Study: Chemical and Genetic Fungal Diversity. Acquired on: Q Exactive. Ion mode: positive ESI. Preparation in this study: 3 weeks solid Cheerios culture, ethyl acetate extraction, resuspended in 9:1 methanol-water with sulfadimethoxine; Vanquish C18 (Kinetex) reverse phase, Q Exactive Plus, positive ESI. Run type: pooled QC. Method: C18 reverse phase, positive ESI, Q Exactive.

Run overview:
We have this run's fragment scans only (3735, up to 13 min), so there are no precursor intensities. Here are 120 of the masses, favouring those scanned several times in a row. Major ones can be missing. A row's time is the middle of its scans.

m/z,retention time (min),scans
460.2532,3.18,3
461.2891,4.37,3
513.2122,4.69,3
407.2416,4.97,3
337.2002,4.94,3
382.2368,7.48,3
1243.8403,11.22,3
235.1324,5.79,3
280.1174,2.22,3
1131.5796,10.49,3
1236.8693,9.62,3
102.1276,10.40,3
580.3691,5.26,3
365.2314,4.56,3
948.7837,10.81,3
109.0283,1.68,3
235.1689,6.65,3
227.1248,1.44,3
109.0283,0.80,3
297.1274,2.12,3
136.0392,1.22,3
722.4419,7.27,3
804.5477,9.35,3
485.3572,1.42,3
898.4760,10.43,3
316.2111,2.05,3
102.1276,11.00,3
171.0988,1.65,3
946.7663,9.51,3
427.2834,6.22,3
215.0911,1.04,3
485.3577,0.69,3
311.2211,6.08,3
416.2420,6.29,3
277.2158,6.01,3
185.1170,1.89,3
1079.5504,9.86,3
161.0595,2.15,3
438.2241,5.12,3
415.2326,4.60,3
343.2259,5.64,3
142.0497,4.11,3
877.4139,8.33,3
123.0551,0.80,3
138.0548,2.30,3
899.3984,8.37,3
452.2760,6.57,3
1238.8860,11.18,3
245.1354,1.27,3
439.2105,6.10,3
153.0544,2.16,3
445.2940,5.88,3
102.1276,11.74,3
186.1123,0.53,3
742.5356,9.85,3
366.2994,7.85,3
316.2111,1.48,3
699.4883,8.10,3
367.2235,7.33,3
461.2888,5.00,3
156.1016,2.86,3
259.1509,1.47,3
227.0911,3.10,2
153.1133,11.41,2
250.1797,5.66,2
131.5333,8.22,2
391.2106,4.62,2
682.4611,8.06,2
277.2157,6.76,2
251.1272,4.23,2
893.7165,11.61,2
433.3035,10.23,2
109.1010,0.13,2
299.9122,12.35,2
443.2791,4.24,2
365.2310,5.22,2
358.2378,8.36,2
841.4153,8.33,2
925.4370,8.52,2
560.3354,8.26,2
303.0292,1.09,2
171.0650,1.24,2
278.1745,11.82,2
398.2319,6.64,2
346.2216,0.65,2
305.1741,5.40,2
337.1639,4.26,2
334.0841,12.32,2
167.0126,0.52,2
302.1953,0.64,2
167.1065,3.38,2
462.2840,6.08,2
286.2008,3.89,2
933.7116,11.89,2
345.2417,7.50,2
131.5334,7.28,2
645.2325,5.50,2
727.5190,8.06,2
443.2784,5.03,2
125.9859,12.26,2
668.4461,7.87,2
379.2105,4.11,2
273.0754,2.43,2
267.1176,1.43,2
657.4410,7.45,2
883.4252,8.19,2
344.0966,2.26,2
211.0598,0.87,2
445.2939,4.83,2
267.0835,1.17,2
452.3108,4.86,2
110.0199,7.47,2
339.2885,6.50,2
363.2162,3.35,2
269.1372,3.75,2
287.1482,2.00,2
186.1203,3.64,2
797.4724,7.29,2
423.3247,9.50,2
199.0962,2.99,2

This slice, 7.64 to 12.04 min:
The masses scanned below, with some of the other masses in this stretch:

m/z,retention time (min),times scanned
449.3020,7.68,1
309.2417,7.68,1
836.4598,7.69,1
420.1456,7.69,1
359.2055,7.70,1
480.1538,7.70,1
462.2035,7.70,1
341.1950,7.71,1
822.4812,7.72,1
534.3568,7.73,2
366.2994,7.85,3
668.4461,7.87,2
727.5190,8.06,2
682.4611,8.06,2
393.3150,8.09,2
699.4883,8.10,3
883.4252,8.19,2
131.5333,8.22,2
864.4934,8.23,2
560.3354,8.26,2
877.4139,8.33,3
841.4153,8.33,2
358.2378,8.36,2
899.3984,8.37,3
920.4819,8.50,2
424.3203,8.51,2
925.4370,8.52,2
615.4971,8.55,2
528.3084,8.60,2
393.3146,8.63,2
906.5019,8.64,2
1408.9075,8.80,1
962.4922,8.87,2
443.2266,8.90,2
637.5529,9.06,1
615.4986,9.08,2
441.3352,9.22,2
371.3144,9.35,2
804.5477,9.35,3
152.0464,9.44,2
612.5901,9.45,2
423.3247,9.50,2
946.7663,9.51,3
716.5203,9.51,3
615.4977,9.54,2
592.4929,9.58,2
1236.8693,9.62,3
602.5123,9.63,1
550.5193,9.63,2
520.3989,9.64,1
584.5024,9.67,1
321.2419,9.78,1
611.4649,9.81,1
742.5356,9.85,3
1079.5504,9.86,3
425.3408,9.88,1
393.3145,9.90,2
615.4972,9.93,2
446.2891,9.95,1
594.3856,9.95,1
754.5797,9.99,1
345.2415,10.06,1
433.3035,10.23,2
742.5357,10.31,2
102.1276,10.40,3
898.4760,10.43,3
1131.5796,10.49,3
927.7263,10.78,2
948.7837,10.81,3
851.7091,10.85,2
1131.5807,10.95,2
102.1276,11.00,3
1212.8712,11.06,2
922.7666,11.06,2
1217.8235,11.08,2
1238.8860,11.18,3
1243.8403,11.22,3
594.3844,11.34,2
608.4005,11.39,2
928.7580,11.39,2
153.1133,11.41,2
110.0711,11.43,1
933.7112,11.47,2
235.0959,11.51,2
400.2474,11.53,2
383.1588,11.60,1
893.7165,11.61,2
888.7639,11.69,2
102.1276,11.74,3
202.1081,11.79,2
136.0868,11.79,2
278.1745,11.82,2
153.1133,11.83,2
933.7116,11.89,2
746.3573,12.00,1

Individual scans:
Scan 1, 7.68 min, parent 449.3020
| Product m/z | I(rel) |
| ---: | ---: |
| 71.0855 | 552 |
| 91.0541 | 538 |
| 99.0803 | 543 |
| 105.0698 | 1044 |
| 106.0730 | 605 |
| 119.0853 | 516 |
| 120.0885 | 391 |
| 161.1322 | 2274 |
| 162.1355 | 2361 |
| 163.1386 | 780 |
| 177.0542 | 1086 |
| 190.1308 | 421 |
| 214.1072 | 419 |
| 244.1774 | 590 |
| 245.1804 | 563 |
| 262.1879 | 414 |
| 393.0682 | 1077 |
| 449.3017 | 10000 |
Ion formula C28H42NaO3+; adduct and structure open. This ion alone may not settle the call.

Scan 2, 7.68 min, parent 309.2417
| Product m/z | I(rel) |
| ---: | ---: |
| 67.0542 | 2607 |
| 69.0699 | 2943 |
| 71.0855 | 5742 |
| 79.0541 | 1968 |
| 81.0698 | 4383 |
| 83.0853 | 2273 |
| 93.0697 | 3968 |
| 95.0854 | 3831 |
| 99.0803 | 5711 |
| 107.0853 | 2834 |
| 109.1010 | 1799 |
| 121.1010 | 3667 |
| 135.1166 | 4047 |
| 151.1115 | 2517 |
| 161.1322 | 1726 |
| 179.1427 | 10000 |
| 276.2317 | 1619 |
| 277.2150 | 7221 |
A weak lead: FA 18:3;O methyl ester, C19H32O3, [M+H]+. Estimated probability 0.65.
Peak assignments: 67.0542 C5H7+ | 69.0699 C5H9+ | 71.0855 C5H11+ | 79.0541 C6H7+ | 81.0698 C6H9+ | 83.0853 C6H11+ | 93.0697 C7H9+ | 95.0854 C7H11+ | 99.0803 C6H11O+ | 107.0853 C8H11+ | 109.1010 C8H13+ | 121.1010 C9H13+ | 135.1166 C10H15+ | 151.1115 C10H15O+ | 161.1322 C12H17+ | 179.1427 C12H19O+ | 277.2150 C18H29O2+ (CH4O lost)

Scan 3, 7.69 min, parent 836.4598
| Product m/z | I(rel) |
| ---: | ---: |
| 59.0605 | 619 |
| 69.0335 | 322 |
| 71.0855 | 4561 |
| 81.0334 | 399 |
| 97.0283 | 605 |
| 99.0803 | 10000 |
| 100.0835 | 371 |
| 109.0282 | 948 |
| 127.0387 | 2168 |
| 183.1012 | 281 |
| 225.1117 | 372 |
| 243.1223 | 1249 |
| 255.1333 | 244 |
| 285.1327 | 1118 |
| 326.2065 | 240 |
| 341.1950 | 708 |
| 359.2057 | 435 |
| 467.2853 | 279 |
Low-mass fragments fit 127.0387 C6H7O3+, 109.0282 C6H5O2+, 99.0803 C6H11O+, 97.0283 C5H5O2+, 71.0855 C5H11+, 59.0605 C2H7N2+. No confident formula. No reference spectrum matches.

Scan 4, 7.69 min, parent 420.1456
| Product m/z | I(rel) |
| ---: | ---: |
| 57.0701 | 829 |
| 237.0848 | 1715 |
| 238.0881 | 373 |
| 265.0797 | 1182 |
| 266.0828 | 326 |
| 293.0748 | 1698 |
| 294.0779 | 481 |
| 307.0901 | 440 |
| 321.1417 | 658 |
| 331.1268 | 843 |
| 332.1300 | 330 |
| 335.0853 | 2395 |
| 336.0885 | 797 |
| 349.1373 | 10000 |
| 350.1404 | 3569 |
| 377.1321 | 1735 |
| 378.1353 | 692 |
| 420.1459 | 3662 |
Low-mass fragments fit 57.0701 C4H9+. No confident formula. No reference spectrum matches.

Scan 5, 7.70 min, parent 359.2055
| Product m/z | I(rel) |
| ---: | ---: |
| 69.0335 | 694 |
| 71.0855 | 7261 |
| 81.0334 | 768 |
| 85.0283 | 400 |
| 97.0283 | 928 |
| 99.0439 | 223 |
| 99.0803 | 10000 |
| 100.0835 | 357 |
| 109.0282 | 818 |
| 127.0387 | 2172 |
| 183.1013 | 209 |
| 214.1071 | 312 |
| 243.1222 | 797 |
Ion formula C18H31O7+; adduct and structure open. A better scan would help confirm this. Estimated probability 0.95.
Peak assignments: 69.0335 C4H5O+ | 71.0855 C5H11+ | 81.0334 C5H5O+ | 85.0283 C4H5O2+ | 97.0283 C5H5O2+ | 99.0803 C6H11O+ | 109.0282 C6H5O2+ | 127.0387 C6H7O3+ | 243.1222 C12H19O5+

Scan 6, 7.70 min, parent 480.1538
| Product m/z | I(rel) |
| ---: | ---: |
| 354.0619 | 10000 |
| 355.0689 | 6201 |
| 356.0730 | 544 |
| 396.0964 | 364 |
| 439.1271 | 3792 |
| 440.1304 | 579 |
Tentative composition C25H28ClNNaO5+. This ion alone may not settle the call. Estimated probability 0.80.
Peak assignments: 354.0619 C18H16ClNaO4+• | 355.0689 C18H17ClNaO4+ | 439.1271 C23H25ClNaO5+ (C2H3N lost)

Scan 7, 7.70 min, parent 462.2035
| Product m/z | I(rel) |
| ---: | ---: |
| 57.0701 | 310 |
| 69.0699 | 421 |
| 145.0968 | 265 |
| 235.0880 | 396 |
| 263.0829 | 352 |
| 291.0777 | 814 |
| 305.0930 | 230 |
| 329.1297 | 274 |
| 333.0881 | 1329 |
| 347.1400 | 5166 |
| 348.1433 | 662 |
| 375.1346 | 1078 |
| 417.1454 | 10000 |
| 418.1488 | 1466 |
Neutral losses: C2H7N to 417.1454. Tentative formulas, best first: C24H33NO6P+, score 0.16. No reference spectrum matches.

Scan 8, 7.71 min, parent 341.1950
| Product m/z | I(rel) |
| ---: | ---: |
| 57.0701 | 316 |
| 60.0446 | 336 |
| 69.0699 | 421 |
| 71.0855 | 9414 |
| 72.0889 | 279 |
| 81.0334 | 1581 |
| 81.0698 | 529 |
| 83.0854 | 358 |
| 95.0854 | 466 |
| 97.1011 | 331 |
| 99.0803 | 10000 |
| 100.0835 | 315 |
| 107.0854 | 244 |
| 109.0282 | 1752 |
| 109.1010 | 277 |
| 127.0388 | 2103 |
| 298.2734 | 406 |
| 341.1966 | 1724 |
Tentative composition C18H29O6+. This ion alone may not settle the call. Estimated probability 0.81.
Peak assignments: 69.0699 C5H9+ | 71.0855 C5H11+ | 81.0334 C5H5O+ | 81.0698 C6H9+ | 95.0854 C7H11+ | 99.0803 C6H11O+ | 109.0282 C6H5O2+ | 127.0388 C6H7O3+ | 341.1966 precursor

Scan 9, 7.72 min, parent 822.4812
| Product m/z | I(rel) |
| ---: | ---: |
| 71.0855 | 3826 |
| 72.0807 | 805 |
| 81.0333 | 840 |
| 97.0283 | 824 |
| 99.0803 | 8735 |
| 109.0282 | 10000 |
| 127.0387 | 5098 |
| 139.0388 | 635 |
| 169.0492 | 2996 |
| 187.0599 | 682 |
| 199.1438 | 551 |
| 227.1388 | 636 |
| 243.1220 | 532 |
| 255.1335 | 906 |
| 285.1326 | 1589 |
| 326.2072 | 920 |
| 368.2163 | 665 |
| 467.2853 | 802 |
Low-mass fragments fit 139.0388 C7H7O3+, 127.0387 C6H7O3+, 109.0282 C6H5O2+, 99.0803 C6H11O+, 97.0283 C5H5O2+, 81.0333 C5H5O+, 72.0807 C4H10N+, 71.0855 C5H11+. No confident formula. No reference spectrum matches.

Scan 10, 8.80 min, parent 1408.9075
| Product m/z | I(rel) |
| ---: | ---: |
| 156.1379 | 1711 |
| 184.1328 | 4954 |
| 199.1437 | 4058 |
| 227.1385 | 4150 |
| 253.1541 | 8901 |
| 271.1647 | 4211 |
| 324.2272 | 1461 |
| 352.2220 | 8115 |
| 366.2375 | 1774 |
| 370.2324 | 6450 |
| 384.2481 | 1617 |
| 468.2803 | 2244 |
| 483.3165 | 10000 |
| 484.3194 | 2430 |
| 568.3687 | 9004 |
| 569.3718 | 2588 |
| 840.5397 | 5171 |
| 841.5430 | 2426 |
Low-mass fragments fit 156.1379 C9H18NO+. No confident formula. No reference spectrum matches.

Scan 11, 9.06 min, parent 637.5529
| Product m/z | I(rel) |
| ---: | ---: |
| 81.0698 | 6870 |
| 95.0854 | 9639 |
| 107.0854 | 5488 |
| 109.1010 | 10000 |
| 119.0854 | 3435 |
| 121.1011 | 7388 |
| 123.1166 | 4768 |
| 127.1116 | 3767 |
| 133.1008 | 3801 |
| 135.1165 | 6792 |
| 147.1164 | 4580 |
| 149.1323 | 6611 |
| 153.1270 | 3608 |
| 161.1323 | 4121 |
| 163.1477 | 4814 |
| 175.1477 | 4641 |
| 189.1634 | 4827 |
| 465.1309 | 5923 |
Tentative formulas, best first: C43H73O3+, score 0.89. Top candidate: [M+H]+ of C43H72O3. Under C43H73O3+: fragment formulas: 189.1634 C14H21+, 175.1477 C13H19+, 163.1477 C12H19+, 161.1323 C12H17+, 153.1270 C10H17O+, 149.1323 C11H17+, 147.1164 C11H15+, 135.1165 C10H15+, 133.1008 C10H13+, 127.1116 C8H15O+, 123.1166 C9H15+, 121.1011 C9H13+, 119.0854 C9H11+, 109.1010 C8H13+, 107.0854 C8H11+, 95.0854 C7H11+, 81.0698 C6H9+. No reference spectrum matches.

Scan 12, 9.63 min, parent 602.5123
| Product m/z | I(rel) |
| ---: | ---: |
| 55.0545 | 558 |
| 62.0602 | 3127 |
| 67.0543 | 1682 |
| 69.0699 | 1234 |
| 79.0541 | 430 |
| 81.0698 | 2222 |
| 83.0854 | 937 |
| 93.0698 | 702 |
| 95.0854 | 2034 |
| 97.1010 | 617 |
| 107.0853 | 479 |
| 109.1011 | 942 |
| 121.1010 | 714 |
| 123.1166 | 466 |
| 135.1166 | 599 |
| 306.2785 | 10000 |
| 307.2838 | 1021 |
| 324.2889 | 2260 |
Tentative composition C38H68NO4+. Estimated probability 0.85.
Peak assignments: 55.0545 C4H7+ | 62.0602 C2H8NO+ | 67.0543 C5H7+ | 69.0699 C5H9+ | 79.0541 C6H7+ | 81.0698 C6H9+ | 83.0854 C6H11+ | 93.0698 C7H9+ | 95.0854 C7H11+ | 97.1010 C7H13+ | 107.0853 C8H11+ | 109.1011 C8H13+ | 121.1010 C9H13+ | 123.1166 C9H15+ | 135.1166 C10H15+ | 306.2785 C20H36NO+ | 324.2889 C20H38NO2+

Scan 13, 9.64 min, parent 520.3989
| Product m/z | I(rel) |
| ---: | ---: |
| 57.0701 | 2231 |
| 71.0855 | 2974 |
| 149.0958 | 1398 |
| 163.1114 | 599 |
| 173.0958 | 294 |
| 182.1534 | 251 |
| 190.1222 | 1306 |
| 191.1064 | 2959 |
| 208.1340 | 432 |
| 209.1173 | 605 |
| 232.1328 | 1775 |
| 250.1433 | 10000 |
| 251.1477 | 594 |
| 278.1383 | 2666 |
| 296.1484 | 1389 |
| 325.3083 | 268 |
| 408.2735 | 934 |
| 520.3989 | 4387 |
Tentative composition C31H54NO5+. Estimated probability 0.53.
Peak assignments: 57.0701 C4H9+ | 71.0855 C5H11+ | 149.0958 C10H13O+ | 163.1114 C11H15O+ | 190.1222 C12H16NO+ | 191.1064 C12H15O2+ | 209.1173 C12H17O3+ | 232.1328 C14H18NO2+ | 250.1433 C14H20NO3+ | 278.1383 C15H20NO4+ | 296.1484 C15H22NO5+ | 408.2735 C23H38NO5+ | 520.3989 precursor

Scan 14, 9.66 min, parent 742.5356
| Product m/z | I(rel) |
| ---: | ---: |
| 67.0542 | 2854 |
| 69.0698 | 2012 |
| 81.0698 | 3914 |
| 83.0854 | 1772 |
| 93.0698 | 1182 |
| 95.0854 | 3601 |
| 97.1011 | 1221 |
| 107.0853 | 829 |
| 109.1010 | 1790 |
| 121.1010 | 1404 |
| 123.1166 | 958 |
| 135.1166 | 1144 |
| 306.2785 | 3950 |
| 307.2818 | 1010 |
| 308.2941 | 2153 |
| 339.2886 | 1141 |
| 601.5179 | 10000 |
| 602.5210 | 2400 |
Lipid: PE 36:3 (C41H76NO8P, [M+H]+).
Peak assignments: 67.0542 C5H7+ | 69.0698 C5H9+ | 81.0698 C6H9+ | 83.0854 C6H11+ | 93.0698 C7H9+ | 95.0854 C7H11+ | 97.1011 C7H13+ | 107.0853 C8H11+ | 109.1010 C8H13+ | 121.1010 C9H13+ | 123.1166 C9H15+ | 135.1166 C10H15+ | 306.2785 C20H36NO+ | 308.2941 C20H38NO+ | 339.2886 C21H39O3+ | 601.5179 C39H69O4+

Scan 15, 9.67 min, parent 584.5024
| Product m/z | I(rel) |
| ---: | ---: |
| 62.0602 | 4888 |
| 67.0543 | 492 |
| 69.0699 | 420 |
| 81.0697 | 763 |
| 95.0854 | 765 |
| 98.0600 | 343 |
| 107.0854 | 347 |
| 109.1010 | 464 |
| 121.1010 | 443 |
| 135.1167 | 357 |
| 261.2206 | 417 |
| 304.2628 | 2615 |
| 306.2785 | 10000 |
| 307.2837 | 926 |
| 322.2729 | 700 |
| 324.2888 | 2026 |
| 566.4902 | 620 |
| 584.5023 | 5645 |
Ion C38H66NO3+, likely [M+H]+ of C38H65NO3; structure open. Estimated probability 0.71.
Peak assignments: 62.0602 C2H8NO+ | 67.0543 C5H7+ | 69.0699 C5H9+ | 81.0697 C6H9+ | 95.0854 C7H11+ | 109.1010 C8H13+ | 121.1010 C9H13+ | 261.2206 C18H29O+ | 304.2628 C20H34NO+ | 306.2785 C20H36NO+ | 322.2729 C20H36NO2+ | 324.2888 C20H38NO2+ | 566.4902 C38H64NO2+ (H2O lost) | 584.5023 precursor
Structure candidates for C38H65NO3 [M+H]+, most likely first: CCC=CCC=CCC=CCCCCCCCC(=O)OCCNC(=O)CCCCCCCC=CCC=CCCCCC (in silico), p=0.10 | CCC=CCC=CCC=CCCCCCCCC(=O)N(CCO)C(=O)CCCCCCCC=CCC=CCCCCC (in silico), p=0.05 | not listed, p=0.85

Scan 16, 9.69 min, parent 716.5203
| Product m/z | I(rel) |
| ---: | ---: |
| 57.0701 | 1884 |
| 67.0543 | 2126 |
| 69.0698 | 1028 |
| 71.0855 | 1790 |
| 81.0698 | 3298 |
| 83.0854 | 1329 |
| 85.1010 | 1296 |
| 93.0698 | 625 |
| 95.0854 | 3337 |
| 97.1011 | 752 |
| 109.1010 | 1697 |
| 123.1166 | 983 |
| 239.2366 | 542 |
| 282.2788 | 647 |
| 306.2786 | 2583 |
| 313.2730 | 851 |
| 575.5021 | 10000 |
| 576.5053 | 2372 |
Fragments are those of a phosphatidylethanolamine. Mass fits PE 34:2, C39H74NO8P, as [M+H]+.
Peak assignments: 57.0701 C4H9+ | 67.0543 C5H7+ | 69.0698 C5H9+ | 71.0855 C5H11+ | 81.0698 C6H9+ | 83.0854 C6H11+ | 85.1010 C6H13+ | 93.0698 C7H9+ | 95.0854 C7H11+ | 97.1011 C7H13+ | 109.1010 C8H13+ | 123.1166 C9H15+ | 239.2366 C16H31O+ | 282.2788 C18H36NO+ | 306.2786 C20H36NO+ | 313.2730 C19H37O3+ | 575.5021 C37H67O4+

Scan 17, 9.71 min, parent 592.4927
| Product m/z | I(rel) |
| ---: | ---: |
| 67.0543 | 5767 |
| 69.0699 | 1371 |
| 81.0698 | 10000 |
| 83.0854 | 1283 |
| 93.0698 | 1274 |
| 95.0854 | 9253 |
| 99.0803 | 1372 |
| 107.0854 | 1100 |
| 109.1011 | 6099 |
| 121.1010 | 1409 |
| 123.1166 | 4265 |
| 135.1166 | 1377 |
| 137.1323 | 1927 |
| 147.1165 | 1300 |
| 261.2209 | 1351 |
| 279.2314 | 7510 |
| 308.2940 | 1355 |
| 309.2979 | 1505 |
Ion formula C36H66NO5+; adduct and structure open. Estimated probability 0.96.
Peak assignments: 67.0543 C5H7+ | 69.0699 C5H9+ | 81.0698 C6H9+ | 83.0854 C6H11+ | 93.0698 C7H9+ | 95.0854 C7H11+ | 99.0803 C6H11O+ | 107.0854 C8H11+ | 109.1011 C8H13+ | 121.1010 C9H13+ | 123.1166 C9H15+ | 135.1166 C10H15+ | 137.1323 C10H17+ | 147.1165 C11H15+ | 261.2209 C18H29O+ | 279.2314 C18H31O2+ | 308.2940 C20H38NO+

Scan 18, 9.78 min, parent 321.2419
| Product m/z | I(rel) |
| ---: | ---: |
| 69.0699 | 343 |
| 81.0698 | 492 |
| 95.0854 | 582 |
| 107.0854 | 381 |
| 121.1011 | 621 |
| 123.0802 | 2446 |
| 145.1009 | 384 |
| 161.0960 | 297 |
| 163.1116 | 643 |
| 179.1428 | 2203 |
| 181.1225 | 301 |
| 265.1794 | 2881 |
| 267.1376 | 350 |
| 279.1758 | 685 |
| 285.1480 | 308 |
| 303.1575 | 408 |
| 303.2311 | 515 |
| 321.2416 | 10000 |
Ion formula C20H33O3+; adduct and structure open. Estimated probability 1.00.
Peak assignments: 69.0699 C5H9+ | 81.0698 C6H9+ | 95.0854 C7H11+ | 107.0854 C8H11+ | 121.1011 C9H13+ | 123.0802 C8H11O+ | 145.1009 C11H13+ | 161.0960 C11H13O+ | 163.1116 C11H15O+ | 179.1428 C12H19O+ | 181.1225 C11H17O2+ | 265.1794 C16H25O3+ (C4H8 lost) | 303.2311 C20H31O2+ (H2O lost) | 321.2416 precursor

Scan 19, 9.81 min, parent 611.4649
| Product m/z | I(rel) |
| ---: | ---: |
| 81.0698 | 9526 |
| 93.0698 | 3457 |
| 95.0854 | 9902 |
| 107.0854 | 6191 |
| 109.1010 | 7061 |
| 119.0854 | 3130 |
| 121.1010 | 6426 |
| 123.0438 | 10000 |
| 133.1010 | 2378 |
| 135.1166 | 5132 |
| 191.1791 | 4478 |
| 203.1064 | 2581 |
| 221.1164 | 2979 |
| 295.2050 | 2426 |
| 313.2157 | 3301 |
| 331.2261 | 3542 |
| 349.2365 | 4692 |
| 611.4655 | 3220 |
Tentative composition C39H63O5+. This ion alone may not settle the call. Estimated probability 0.87.
Peak assignments: 81.0698 C6H9+ | 93.0698 C7H9+ | 95.0854 C7H11+ | 107.0854 C8H11+ | 109.1010 C8H13+ | 119.0854 C9H11+ | 121.1010 C9H13+ | 123.0438 C7H7O2+ | 133.1010 C10H13+ | 135.1166 C10H15+ | 191.1791 C14H23+ | 203.1064 C13H15O2+ | 221.1164 C13H17O3+ | 295.2050 C21H27O+ | 313.2157 C21H29O2+ | 331.2261 C21H31O3+ | 349.2365 C21H33O4+ | 611.4655 precursor

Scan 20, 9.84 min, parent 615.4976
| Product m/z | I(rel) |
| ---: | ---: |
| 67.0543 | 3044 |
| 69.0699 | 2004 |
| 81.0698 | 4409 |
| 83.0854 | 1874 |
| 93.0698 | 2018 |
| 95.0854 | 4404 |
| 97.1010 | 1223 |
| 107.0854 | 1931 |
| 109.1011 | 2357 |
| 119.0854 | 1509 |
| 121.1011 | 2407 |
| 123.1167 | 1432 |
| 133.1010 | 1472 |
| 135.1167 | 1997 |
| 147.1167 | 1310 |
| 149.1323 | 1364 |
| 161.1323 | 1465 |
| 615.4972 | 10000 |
Ion formula C39H67O5+; adduct and structure open. Estimated probability 0.99. Class: Glycerolipids.
Peak assignments: 67.0543 C5H7+ | 69.0699 C5H9+ | 81.0698 C6H9+ | 83.0854 C6H11+ | 93.0698 C7H9+ | 95.0854 C7H11+ | 97.1010 C7H13+ | 107.0854 C8H11+ | 109.1011 C8H13+ | 119.0854 C9H11+ | 121.1011 C9H13+ | 123.1167 C9H15+ | 133.1010 C10H13+ | 135.1167 C10H15+ | 147.1167 C11H15+ | 149.1323 C11H17+ | 161.1323 C12H17+ | 615.4972 precursor

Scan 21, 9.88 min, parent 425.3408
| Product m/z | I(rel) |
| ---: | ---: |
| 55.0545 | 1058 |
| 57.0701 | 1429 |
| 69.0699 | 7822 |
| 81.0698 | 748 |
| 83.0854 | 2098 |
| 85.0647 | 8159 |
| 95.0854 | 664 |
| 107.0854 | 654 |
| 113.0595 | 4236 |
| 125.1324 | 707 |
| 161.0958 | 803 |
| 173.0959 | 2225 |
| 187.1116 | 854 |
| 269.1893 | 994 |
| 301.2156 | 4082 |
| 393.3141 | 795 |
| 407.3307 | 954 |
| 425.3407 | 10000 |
Ion C29H45O2+, likely [M+H]+ of C29H44O2; structure open. Estimated probability 0.81.
Peak assignments: 55.0545 C4H7+ | 57.0701 C4H9+ | 69.0699 C5H9+ | 81.0698 C6H9+ | 83.0854 C6H11+ | 85.0647 C5H9O+ | 95.0854 C7H11+ | 107.0854 C8H11+ | 113.0595 C6H9O2+ | 125.1324 C9H17+ | 161.0958 C11H13O+ | 173.0959 C12H13O+ | 187.1116 C13H15O+ | 269.1893 C19H25O+ | 301.2156 C20H29O2+ | 393.3141 C28H41O+ (CH4O lost) | 407.3307 C29H43O+ (H2O lost) | 425.3407 precursor

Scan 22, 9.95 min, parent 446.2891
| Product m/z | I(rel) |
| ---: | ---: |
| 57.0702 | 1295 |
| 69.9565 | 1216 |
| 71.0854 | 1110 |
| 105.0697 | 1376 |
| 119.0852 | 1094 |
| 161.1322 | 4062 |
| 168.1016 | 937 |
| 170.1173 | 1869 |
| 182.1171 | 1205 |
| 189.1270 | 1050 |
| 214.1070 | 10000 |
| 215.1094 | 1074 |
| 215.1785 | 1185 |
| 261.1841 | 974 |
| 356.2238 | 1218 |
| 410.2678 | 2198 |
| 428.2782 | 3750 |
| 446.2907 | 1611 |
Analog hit: a known compound | CCC(C)c1c(O)c(C(=O)C2C3C(C)CC(C)CC3C=CC2C2(C)OC2C)c(O)n1C | [M+H]+ | delta +15.9949 | +O. Formula C26H39NO5, [M+H]+. The link is tentative.
Peak assignments: 57.0702 C4H9+ | 105.0697 C8H9+ | 119.0852 C9H11+ | 161.1322 C12H17+ | 168.1016 C9H14NO2+ | 170.1173 C9H16NO2+ | 182.1171 C10H16NO2+ | 189.1270 C13H17O+ | 214.1070 C10H16NO4+ | 215.1785 C16H23+ | 261.1841 C17H25O2+ | 410.2678 C26H36NO3+ (2 H2O lost) | 428.2782 C26H38NO4+ (H2O lost) | 446.2907 precursor

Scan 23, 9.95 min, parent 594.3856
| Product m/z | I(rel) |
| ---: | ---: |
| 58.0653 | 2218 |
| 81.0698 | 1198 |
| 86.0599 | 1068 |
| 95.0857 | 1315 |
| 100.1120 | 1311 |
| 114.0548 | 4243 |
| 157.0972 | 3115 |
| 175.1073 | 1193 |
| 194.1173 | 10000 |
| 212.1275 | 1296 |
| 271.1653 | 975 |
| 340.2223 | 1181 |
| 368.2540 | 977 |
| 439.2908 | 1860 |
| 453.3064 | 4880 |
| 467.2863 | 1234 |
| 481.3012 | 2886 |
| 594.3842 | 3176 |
Ion C30H52N5O7+, likely [M+H]+ of C30H51N5O7; structure open. Estimated probability 0.98. Class: Peptidomimetics.
Peak assignments: 58.0653 C3H8N+ | 81.0698 C6H9+ | 86.0599 C4H8NO+ | 95.0857 C7H11+ | 100.1120 C6H14N+ | 114.0548 C5H8NO2+ | 157.0972 C7H13N2O2+ | 175.1073 C7H15N2O3+ | 194.1173 C11H16NO2+ | 212.1275 C11H18NO3+ | 271.1653 C13H23N2O4+ | 340.2223 C17H30N3O4+ | 368.2540 C19H34N3O4+ | 439.2908 C22H39N4O5+ | 453.3064 C23H41N4O5+ | 467.2863 C23H39N4O6+ | 481.3012 C24H41N4O6+ | 594.3842 precursor

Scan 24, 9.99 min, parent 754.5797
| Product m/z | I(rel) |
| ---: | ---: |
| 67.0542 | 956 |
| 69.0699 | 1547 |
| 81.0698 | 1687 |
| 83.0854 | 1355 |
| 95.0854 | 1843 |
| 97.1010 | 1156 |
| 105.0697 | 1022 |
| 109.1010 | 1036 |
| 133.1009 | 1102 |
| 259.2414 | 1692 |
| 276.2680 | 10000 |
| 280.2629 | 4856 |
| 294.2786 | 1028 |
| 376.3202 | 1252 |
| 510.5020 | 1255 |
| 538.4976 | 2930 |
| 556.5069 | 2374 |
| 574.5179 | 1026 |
Ion C43H80NO9+, likely [M+H]+ of C43H79NO9; structure open. Estimated probability 0.91.
Peak assignments: 67.0542 C5H7+ | 69.0699 C5H9+ | 81.0698 C6H9+ | 83.0854 C6H11+ | 95.0854 C7H11+ | 97.1010 C7H13+ | 105.0697 C8H9+ | 109.1010 C8H13+ | 133.1009 C10H13+ | 259.2414 C19H31+ | 276.2680 C19H34N+ | 280.2629 C18H34NO+ | 294.2786 C19H36NO+ | 376.3202 C24H42NO2+ | 510.5020 C36H64N+ | 556.5069 C37H66NO2+ | 574.5179 C37H68NO3+

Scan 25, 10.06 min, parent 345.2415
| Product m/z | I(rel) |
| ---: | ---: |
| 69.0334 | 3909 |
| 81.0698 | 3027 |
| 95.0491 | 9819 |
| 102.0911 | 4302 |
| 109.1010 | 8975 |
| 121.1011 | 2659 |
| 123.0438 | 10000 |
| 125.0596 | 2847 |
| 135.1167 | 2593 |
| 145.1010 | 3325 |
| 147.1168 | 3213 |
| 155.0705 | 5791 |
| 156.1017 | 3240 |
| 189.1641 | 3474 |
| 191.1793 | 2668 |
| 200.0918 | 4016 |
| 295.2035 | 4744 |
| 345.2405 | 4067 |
Ion formula C22H33O3+; adduct and structure open. Estimated probability 1.00. Class: Prenol lipids.
Peak assignments: 69.0334 C4H5O+ | 81.0698 C6H9+ | 95.0491 C6H7O+ | 109.1010 C8H13+ | 121.1011 C9H13+ | 123.0438 C7H7O2+ | 125.0596 C7H9O2+ | 135.1167 C10H15+ | 145.1010 C11H13+ | 147.1168 C11H15+ | 155.0705 C8H11O3+ | 189.1641 C14H21+ | 191.1793 C14H23+ | 345.2405 precursor
Structure candidates for C22H32O3 [M+H]+, most likely first: Tricycloalternarene 5b, COC1CCC2=C(CC3C(C(C)=CCC=C(C)C)CCC3(C)O2)C1=O, p=0.08 | Tricycloalternarene 5a, COC1CCC(=O)C2=C1OC1(C)CCC(C(C)=CCC=C(C)C)C1C2, p=0.06 | not listed, p=0.86

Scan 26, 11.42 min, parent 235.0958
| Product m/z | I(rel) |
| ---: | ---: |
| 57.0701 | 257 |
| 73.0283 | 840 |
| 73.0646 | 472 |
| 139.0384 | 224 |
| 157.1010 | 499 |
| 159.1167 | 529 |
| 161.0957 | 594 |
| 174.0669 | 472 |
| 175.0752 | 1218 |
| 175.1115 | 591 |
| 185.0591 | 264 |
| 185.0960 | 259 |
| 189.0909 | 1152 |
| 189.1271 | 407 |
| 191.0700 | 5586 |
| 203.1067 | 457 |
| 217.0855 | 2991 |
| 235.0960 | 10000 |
Ion formula C13H15O4+; adduct and structure open. Estimated probability 1.00.
Peak assignments: 57.0701 C4H9+ | 73.0283 C3H5O2+ | 73.0646 C4H9O+ | 139.0384 C7H7O3+ (C6H8O lost) | 157.1010 C12H13+ (CH2O4 lost) | 161.0957 C11H13O+ (C2H2O3 lost) | 175.0752 C11H11O2+ (C2H4O2 lost) | 185.0591 C12H9O2+ | 189.0909 C12H13O2+ (CH2O2 lost) | 191.0700 C11H11O3+ (C2H4O lost) | 217.0855 C13H13O3+ (H2O lost) | 235.0960 precursor

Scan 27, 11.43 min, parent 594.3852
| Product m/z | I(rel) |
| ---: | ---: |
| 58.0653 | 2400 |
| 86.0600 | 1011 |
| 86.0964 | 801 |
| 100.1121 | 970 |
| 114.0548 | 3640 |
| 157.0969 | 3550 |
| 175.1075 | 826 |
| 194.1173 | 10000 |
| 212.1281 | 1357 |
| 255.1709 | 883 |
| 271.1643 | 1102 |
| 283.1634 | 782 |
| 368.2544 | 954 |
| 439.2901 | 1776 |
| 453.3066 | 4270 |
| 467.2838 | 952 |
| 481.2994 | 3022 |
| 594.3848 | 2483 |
Ion C30H52N5O7+, likely [M+H]+ of C30H51N5O7; structure open. Estimated probability 0.99. Class: Peptidomimetics.
Peak assignments: 58.0653 C3H8N+ | 86.0600 C4H8NO+ | 86.0964 C5H12N+ | 100.1121 C6H14N+ | 114.0548 C5H8NO2+ | 157.0969 C7H13N2O2+ | 175.1075 C7H15N2O3+ | 194.1173 C11H16NO2+ | 212.1281 C11H18NO3+ | 255.1709 C13H23N2O3+ | 271.1643 C13H23N2O4+ | 368.2544 C19H34N3O4+ | 439.2901 C22H39N4O5+ | 453.3066 C23H41N4O5+ | 467.2838 C23H39N4O6+ | 481.2994 C24H41N4O6+ | 594.3848 precursor

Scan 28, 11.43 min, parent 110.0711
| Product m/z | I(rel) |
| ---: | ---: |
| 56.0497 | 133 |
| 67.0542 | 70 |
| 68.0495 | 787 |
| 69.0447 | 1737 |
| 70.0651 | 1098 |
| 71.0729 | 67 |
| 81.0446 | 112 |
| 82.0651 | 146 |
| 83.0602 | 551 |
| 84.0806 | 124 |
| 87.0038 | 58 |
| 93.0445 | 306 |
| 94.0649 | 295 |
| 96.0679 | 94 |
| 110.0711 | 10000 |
Ion formula C5H8N3+; adduct and structure open. Estimated probability 1.00.
Peak assignments: 56.0497 C3H6N+ (C2H2N2 lost) | 68.0495 C4H6N+ (CH2N2 lost) | 69.0447 C3H5N2+ (C2H3N lost) | 70.0651 C4H8N+ (CN2 lost) | 81.0446 C4H5N2+ (CH3N lost) | 83.0602 C4H7N2+ (HCN lost) | 93.0445 C5H5N2+ (NH3 lost) | 110.0711 precursor

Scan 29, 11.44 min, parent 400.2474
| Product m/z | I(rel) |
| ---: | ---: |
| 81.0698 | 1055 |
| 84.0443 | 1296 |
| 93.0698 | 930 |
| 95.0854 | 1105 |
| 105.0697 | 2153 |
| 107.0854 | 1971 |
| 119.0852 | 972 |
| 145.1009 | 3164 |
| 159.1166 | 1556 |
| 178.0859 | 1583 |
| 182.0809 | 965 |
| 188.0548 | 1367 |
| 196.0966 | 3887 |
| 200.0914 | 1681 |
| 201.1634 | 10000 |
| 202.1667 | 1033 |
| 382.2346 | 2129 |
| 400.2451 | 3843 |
Formula C24H33NO4, ion [M+H]+. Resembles Altersetin (CC=CC=CC1C=CC2CC(C)CCC2C1(C)C(O)=C1C(=O)C(C(C)O)N=C1O) but not peak for peak; possibly an isomer. The spectrum does not separate it from CC=CC=CC1C=CC2CC(C)CCC2C1(C)C(=O)c1c(O)[nH]c(C(C)O)c1O. Belongs to Pyrrolines.
Peak assignments: 81.0698 C6H9+ | 84.0443 C4H6NO+ | 93.0698 C7H9+ | 95.0854 C7H11+ | 105.0697 C8H9+ | 107.0854 C8H11+ | 119.0852 C9H11+ | 145.1009 C11H13+ | 159.1166 C12H15+ | 178.0859 C10H12NO2+ | 182.0809 C9H12NO3+ | 196.0966 C10H14NO3+ | 201.1634 C15H21+ | 400.2451 precursor

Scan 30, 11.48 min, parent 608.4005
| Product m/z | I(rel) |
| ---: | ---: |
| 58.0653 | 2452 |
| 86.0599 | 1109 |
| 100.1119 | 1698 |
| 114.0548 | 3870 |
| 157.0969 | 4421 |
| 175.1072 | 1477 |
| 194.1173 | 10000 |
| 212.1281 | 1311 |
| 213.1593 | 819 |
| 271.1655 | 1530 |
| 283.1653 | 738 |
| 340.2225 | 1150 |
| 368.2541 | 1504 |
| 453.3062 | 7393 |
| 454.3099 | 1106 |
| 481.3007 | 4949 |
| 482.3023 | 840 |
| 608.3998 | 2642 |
Ion C31H54N5O7+, likely [M+H]+ of C31H53N5O7; structure open. Estimated probability 1.00. Class: Peptidomimetics.
Peak assignments: 58.0653 C3H8N+ | 86.0599 C4H8NO+ | 100.1119 C6H14N+ | 114.0548 C5H8NO2+ | 157.0969 C7H13N2O2+ | 175.1072 C7H15N2O3+ | 194.1173 C11H16NO2+ | 212.1281 C11H18NO3+ | 213.1593 C11H21N2O2+ | 271.1655 C13H23N2O4+ | 283.1653 C14H23N2O4+ | 340.2225 C17H30N3O4+ | 368.2541 C19H34N3O4+ | 453.3062 C23H41N4O5+ | 481.3007 C24H41N4O6+ | 608.3998 precursor
Structure candidates for C31H53N5O7 [M+H]+, most likely first: CCC(C)C1NC(=O)C2CCCN2C(=O)C(C(C)CC)OC(=O)CCNC(=O)C(C)N(C)C(=O)C(C(C)CC)N(C)C1=O, p=0.07 | CCC(C)C1N=C(O)C2CCCN2C(=O)C(CC(C)C)OC(=O)CCN=C(O)C(C)N(C)C(=O)C(C(C)CC)N(C)C1=O, p=0.06 | not listed, p=0.87

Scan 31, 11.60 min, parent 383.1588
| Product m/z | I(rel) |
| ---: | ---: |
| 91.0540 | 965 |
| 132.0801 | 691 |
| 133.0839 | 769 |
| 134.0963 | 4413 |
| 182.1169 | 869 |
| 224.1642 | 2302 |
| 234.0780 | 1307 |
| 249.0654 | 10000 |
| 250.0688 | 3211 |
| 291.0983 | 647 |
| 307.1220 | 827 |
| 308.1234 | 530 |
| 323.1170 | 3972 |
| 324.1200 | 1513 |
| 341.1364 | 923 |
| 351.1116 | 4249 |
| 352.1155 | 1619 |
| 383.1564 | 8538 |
Low-mass fragments fit 134.0963 C9H12N+, 132.0801 C9H10N+, 91.0540 C7H7+. No confident formula. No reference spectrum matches.

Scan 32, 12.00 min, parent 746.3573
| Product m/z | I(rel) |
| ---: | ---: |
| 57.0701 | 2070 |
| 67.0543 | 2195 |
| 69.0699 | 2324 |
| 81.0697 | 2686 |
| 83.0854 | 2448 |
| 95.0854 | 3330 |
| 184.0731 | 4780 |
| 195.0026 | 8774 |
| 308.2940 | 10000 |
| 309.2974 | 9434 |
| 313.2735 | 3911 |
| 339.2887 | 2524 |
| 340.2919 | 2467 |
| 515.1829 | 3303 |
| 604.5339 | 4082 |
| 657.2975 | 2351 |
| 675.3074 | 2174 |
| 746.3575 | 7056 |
Low-mass fragments fit 95.0854 C7H11+, 83.0854 C6H11+, 81.0697 C6H9+, 69.0699 C5H9+, 67.0543 C5H7+, 57.0701 C4H9+. No confident formula. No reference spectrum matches.

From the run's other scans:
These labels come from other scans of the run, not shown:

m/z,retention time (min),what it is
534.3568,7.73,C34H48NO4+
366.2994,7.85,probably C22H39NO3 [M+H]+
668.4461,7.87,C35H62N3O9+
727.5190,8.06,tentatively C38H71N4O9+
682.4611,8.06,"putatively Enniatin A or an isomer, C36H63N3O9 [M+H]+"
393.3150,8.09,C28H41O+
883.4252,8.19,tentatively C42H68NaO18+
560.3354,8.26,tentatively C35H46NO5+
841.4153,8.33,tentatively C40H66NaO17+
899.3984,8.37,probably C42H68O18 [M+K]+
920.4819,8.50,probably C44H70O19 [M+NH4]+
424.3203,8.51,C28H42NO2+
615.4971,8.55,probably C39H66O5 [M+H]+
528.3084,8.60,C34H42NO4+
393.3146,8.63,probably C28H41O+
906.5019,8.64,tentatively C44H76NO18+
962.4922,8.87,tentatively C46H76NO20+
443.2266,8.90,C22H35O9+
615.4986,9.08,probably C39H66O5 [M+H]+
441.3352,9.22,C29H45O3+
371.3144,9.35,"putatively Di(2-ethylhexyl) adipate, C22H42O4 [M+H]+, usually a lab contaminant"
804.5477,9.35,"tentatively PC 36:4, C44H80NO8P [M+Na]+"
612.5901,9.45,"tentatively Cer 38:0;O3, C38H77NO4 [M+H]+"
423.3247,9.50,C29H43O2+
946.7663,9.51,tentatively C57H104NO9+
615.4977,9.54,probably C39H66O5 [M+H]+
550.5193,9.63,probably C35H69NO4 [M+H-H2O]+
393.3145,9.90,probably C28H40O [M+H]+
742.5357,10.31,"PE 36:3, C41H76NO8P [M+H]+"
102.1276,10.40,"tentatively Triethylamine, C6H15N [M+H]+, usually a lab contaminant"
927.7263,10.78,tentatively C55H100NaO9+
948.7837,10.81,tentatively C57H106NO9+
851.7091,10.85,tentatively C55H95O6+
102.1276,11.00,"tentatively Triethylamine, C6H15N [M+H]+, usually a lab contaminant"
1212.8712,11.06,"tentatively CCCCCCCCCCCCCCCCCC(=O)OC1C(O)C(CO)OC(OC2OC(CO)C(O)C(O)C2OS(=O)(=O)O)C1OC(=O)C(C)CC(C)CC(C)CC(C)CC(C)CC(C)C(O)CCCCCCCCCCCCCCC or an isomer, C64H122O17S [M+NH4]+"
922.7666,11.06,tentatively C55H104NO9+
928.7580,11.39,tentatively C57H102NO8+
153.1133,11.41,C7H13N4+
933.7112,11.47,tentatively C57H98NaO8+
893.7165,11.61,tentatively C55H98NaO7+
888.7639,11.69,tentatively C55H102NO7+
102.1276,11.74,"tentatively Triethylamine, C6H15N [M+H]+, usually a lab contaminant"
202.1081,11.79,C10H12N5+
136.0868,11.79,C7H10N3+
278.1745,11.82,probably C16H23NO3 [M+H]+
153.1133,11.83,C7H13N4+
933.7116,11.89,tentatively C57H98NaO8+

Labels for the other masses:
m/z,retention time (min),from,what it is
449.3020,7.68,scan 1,probably C28H42NaO3+
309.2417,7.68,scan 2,"tentatively FA 18:3;O methyl ester, C19H32O3 [M+H]+"
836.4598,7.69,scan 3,unknown
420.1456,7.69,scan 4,unknown
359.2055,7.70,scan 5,probably C18H31O7+
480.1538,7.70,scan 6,tentatively C25H28ClNNaO5+
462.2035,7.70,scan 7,unknown
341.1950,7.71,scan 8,tentatively C18H29O6+
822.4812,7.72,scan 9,unknown
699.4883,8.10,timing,probably [M+NH4]+ of the molecule that gives 682.4611 (putatively Enniatin A or an isomer)
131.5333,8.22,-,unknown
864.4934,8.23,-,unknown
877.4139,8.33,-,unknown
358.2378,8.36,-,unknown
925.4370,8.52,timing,probably [M+Na]+ of the molecule that gives 920.4819 (C44H70O19)
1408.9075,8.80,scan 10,unknown
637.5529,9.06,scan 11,unknown
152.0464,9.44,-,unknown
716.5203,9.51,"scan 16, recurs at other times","PE 34:2, C39H74NO8P [M+H]+ (perhaps background, or a peak's tail)"
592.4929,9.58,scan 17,C36H66NO5+
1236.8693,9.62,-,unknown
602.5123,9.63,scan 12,tentatively C38H68NO4+
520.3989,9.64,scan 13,tentatively C31H54NO5+
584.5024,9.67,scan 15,probably C38H65NO3 [M+H]+
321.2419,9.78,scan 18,C20H33O3+
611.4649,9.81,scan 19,tentatively C39H63O5+
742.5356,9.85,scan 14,"PE 36:3, C41H76NO8P [M+H]+"
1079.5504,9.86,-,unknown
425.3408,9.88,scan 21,probably C29H44O2 [M+H]+
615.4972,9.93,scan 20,C39H67O5+
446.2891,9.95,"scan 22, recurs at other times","probably C26H39NO5 [M+H]+ (perhaps background, or a peak's tail)"
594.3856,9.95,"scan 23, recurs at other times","probably C30H51N5O7 [M+H]+ (perhaps background, or a peak's tail)"
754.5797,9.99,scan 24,probably C43H79NO9 [M+H]+
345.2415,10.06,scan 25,C22H33O3+
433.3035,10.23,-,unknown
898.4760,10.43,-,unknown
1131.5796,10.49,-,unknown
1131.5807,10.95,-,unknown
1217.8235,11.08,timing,probably [M+Na]+ of the molecule that gives 1212.8712 (C64H122O17S)
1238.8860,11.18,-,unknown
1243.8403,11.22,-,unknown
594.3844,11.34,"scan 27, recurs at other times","probably C30H51N5O7 [M+H]+ (perhaps background, or a peak's tail)"
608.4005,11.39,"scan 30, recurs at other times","probably C31H53N5O7 [M+H]+ (perhaps background, or a peak's tail)"
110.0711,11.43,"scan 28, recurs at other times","C5H8N3+ (perhaps background, or a peak's tail)"
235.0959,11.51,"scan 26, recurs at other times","C13H15O4+ (perhaps background, or a peak's tail)"
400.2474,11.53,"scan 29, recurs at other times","tentatively Altersetin or an isomer, C24H33NO4 [M+H]+ (perhaps background, or a peak's tail)"
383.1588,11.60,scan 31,unknown
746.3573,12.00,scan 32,unknown

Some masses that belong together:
- At 8.06 min, 2 masses probably come from one molecule, putatively Enniatin A or an isomer (C36H63N3O9): 682.4611 [M+H]+ and 699.4883 [M+NH4]+.
- At 8.50 min, 2 masses probably come from one molecule, C44H70O19: 920.4819 [M+NH4]+ and 925.4370 [M+Na]+.
- At 11.06 min, 2 masses probably come from one molecule, tentatively CCCCCCCCCCCCCCCCCC(=O)OC1C(O)C(CO)OC(OC2OC(CO)C(O)C(O)C2OS(=O)(=O)O)C1OC(=O)C(C)CC(C)CC(C)CC(C)CC(C)CC(C)C(O)CCCCCCCCCCCCCCC or an isomer (C64H122O17S): 1212.8712 [M+NH4]+ and 1217.8235 [M+Na]+.